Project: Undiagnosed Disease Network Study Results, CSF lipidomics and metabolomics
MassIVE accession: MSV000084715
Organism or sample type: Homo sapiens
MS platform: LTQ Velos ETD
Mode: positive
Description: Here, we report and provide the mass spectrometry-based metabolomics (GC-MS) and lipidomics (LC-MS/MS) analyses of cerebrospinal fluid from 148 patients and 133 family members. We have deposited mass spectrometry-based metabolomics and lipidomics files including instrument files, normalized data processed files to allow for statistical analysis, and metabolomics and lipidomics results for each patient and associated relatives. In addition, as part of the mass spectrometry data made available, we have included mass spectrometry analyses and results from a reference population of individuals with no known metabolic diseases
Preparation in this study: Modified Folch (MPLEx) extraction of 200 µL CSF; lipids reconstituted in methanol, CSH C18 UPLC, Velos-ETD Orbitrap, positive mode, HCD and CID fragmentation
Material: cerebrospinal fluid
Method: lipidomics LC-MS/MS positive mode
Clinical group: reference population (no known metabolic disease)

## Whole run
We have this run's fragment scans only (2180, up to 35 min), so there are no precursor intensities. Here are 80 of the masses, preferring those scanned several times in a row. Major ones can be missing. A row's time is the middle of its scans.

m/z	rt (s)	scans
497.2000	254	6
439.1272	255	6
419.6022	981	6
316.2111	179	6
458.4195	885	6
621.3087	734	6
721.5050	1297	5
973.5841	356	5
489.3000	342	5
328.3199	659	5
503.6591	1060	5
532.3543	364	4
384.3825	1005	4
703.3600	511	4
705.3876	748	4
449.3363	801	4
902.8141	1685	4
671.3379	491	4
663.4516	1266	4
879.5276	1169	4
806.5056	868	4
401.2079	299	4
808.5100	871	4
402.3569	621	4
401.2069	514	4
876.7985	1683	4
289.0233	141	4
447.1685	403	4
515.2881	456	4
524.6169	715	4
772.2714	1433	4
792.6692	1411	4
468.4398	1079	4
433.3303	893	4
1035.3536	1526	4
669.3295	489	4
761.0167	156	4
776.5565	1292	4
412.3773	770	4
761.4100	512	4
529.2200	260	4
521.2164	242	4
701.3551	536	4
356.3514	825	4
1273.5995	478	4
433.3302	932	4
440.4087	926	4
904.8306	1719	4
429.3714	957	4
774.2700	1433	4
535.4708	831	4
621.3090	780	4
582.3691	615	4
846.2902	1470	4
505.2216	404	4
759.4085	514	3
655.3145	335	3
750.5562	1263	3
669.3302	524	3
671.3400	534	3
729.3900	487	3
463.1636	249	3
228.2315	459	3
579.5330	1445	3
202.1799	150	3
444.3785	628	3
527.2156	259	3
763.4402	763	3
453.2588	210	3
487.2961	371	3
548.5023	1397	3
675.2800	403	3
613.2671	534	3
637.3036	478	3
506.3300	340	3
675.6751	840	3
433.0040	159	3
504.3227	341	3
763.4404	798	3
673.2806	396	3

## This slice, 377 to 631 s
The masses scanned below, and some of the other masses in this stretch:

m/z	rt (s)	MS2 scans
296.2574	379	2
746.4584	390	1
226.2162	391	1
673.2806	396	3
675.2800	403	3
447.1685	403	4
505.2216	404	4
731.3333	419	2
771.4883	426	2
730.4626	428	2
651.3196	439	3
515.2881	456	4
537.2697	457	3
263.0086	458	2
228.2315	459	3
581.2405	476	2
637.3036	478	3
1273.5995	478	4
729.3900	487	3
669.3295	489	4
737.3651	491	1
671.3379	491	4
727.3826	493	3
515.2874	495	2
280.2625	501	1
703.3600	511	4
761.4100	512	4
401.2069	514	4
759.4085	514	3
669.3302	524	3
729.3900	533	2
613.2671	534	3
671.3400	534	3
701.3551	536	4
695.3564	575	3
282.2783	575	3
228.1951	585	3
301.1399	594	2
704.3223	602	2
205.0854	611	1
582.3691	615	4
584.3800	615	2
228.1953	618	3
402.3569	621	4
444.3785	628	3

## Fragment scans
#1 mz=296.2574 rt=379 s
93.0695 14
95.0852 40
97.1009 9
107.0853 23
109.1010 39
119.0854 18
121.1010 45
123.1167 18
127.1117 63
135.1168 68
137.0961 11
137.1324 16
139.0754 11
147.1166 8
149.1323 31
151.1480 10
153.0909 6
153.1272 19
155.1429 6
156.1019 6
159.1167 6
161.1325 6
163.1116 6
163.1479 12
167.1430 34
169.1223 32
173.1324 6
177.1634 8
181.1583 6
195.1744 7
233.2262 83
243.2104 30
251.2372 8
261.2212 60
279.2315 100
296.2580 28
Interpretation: The ion is C18H34NO2+. Confidence 1.00.
Assigned peaks: m/z 296.2580 C18H34NO2+ (precursor); m/z 279.2315 C18H31O2+; m/z 261.2212 C18H29O+; m/z 251.2372 C17H31O+; m/z 243.2104 C18H27+; m/z 233.2262 C17H29+; m/z 195.1744 C13H23O+; m/z 181.1583 C12H21O+; m/z 177.1634 C13H21+; m/z 169.1223 C10H17O2+; m/z 167.1430 C11H19O+; m/z 163.1479 C12H19+; m/z 161.1325 C12H17+; m/z 159.1167 C12H15+; m/z 156.1019 C8H14NO2+; m/z 155.1429 C10H19O+; m/z 153.1272 C10H17O+; m/z 153.0909 C9H13O2+; m/z 151.1480 C11H19+; m/z 149.1323 C11H17+; m/z 147.1166 C11H15+; m/z 139.0754 C8H11O2+; m/z 137.1324 C10H17+; m/z 137.0961 C9H13O+; m/z 135.1168 C10H15+; m/z 127.1117 C8H15O+; m/z 123.1167 C9H15+; m/z 121.1010 C9H13+; m/z 119.0854 C9H11+; m/z 109.1010 C8H13+; m/z 107.0853 C8H11+; m/z 97.1009 C7H13+; m/z 95.0852 C7H11+; m/z 93.0695 C7H9+

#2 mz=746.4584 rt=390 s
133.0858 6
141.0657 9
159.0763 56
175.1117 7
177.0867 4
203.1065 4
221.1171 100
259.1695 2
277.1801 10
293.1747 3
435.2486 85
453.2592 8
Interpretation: Fragments with one fitting formula: 159.0763 C6H11N2O3+, 141.0657 C6H9N2O2+, 133.0858 C6H13O3+.

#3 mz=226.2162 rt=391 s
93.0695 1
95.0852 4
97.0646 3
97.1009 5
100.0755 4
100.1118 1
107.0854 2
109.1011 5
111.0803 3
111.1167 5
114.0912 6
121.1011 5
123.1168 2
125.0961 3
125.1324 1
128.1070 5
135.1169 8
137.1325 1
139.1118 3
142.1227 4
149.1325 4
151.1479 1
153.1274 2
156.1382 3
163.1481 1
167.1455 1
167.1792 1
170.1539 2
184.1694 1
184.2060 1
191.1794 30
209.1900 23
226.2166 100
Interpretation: The ion is C14H28NO+. Confidence 0.92.
Assigned peaks: m/z 226.2166 C14H28NO+ (precursor); m/z 209.1900 C14H25O+; m/z 191.1794 C14H23+; m/z 170.1539 C10H20NO+; m/z 156.1382 C9H18NO+; m/z 153.1274 C10H17O+; m/z 149.1325 C11H17+; m/z 142.1227 C8H16NO+; m/z 139.1118 C9H15O+; m/z 128.1070 C7H14NO+; m/z 125.1324 C9H17+; m/z 125.0961 C8H13O+; m/z 123.1168 C9H15+; m/z 121.1011 C9H13+; m/z 114.0912 C6H12NO+; m/z 111.1167 C8H15+; m/z 111.0803 C7H11O+; m/z 109.1011 C8H13+; m/z 107.0854 C8H11+; m/z 100.1118 C6H14N+; m/z 100.0755 C5H10NO+; m/z 97.1009 C7H13+; m/z 97.0646 C6H9O+; m/z 95.0852 C7H11+

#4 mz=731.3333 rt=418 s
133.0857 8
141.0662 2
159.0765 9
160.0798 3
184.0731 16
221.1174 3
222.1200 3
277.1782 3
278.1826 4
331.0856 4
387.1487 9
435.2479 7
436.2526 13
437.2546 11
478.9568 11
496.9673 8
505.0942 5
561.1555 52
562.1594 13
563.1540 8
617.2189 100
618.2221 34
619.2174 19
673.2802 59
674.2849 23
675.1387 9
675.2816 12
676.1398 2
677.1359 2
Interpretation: Fragments with one fitting formula: 159.0765 C6H11N2O3+, 133.0857 C6H13O3+.

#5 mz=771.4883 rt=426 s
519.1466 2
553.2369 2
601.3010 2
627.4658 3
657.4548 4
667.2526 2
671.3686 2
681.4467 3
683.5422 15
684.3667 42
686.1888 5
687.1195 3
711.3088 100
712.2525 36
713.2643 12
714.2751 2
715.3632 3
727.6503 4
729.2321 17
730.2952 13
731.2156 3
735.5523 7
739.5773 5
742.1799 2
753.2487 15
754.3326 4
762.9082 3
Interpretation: Tentative composition C42H67N4O9+. Another ion of the same compound would help confirm this. Some main peaks are unassigned, so the spectrum may be mixed.

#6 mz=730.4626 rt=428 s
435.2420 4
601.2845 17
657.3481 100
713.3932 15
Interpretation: The ion is C40H64N3O9+. A better scan would help confirm this. Some main peaks are unassigned, so the spectrum may be mixed.

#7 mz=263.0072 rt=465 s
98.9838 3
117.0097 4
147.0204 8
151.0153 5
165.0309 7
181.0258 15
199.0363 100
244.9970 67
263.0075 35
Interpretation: Losses from the precursor: H2O to 244.9970. Candidate ion formulas, none certain: C5H13O8P2+ 0.81. If right, neutral C5H12O8P2, [M+H]+. Assuming C5H13O8P2+: assigned ions: 244.9970 C5H11O7P2+, 181.0258 C5H10O5P+, 165.0309 C5H10O4P+, 151.0153 C4H8O4P+.

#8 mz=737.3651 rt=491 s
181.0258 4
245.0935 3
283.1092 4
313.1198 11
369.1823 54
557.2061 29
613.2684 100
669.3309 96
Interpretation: Candidate ion formulas, none certain: C44H50N4NaO5+ 0.09.

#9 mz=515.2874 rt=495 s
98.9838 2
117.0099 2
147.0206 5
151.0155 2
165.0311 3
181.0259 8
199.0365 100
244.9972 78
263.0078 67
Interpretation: Candidate ion formulas, none certain: C23H49O8P2+ 0.12.

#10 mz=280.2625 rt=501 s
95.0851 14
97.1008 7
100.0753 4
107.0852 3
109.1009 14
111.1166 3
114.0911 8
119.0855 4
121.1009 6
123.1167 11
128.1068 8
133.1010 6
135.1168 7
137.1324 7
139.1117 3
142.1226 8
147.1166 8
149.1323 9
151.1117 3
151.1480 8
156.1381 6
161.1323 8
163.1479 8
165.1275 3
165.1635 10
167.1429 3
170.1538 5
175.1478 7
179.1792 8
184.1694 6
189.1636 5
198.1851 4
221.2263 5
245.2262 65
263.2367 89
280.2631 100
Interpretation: The ion is C18H34NO+. Confidence 1.00.
Assigned peaks: m/z 280.2631 C18H34NO+ (precursor); m/z 263.2367 C18H31O+; m/z 245.2262 C18H29+; m/z 221.2263 C16H29+; m/z 198.1851 C12H24NO+; m/z 184.1694 C11H22NO+; m/z 179.1792 C13H23+; m/z 170.1538 C10H20NO+; m/z 165.1635 C12H21+; m/z 163.1479 C12H19+; m/z 156.1381 C9H18NO+; m/z 151.1480 C11H19+; m/z 149.1323 C11H17+; m/z 147.1166 C11H15+; m/z 142.1226 C8H16NO+; m/z 137.1324 C10H17+; m/z 135.1168 C10H15+; m/z 133.1010 C10H13+; m/z 128.1068 C7H14NO+; m/z 123.1167 C9H15+; m/z 121.1009 C9H13+; m/z 114.0911 C6H12NO+; m/z 109.1009 C8H13+; m/z 100.0753 C5H10NO+; m/z 97.1008 C7H13+; m/z 95.0851 C7H11+

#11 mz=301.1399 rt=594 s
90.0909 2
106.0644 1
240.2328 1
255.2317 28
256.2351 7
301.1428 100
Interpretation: Tentative composition C16H22NaO4+. A better scan would help confirm this.

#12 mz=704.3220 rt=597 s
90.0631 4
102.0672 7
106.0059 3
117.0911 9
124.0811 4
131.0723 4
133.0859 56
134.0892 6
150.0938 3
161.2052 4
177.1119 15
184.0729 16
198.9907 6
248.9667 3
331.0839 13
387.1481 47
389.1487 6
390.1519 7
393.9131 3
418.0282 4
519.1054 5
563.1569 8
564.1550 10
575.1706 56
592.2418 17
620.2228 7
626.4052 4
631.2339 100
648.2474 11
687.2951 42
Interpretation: Fragments with one fitting formula: 133.0859 C6H13O3+, 117.0911 C6H13O2+. Often a marker: 133.0859 (polyethylene glycol unit); isomers are possible.

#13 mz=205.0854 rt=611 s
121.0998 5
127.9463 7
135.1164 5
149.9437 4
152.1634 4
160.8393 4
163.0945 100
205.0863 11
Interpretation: Tentative composition C12H13O3+. A better scan would help confirm this. Some main peaks are unassigned, so the spectrum may be mixed.

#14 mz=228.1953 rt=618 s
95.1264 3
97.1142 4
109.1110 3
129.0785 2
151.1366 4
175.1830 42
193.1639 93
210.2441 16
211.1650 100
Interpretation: The ion is C13H26NO2+. A better scan would help confirm this. Some main peaks are unassigned, so the spectrum may be mixed.

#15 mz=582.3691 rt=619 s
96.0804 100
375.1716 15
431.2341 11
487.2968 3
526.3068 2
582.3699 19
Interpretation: Fragments with one fitting formula: 96.0804 C6H10N+. Candidate ion formulas, none certain: C35H53NO4P+ 0.25.

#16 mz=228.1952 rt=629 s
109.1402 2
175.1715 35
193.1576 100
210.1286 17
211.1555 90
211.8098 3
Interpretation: The ion is C13H26NO2+. A better scan would help confirm this.

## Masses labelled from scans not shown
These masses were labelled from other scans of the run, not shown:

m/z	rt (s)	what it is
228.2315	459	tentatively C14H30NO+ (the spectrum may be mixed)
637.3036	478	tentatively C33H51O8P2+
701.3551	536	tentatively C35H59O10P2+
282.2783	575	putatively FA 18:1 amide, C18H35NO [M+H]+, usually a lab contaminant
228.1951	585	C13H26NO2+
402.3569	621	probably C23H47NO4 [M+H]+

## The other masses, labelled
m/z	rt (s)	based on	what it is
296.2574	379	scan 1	C18H34NO2+
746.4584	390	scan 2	unassigned
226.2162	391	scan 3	C14H28NO+
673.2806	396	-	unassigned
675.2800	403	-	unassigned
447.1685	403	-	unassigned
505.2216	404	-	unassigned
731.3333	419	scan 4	unassigned
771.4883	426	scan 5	tentatively C42H67N4O9+ (the spectrum may be mixed)
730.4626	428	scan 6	probably C40H64N3O9+ (the spectrum may be mixed)
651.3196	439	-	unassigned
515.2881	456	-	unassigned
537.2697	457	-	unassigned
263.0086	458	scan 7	unassigned
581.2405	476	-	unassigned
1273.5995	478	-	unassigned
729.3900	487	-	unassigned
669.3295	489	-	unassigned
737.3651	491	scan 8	unassigned
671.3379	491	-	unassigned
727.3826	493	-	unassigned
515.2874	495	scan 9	unassigned
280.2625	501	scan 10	C18H34NO+
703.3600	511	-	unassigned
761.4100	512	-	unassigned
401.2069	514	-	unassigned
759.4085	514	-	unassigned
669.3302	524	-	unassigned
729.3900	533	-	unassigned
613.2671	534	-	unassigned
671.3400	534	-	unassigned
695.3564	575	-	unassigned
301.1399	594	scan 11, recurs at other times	tentatively C16H22NaO4+ (perhaps background, or a peak's tail)
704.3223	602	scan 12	unassigned
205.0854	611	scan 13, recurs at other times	tentatively C12H13O3+ (the spectrum may be mixed) (perhaps background, or a peak's tail)
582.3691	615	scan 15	unassigned
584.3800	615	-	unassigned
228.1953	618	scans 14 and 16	probably C13H26NO2+ (the spectrum may be mixed)
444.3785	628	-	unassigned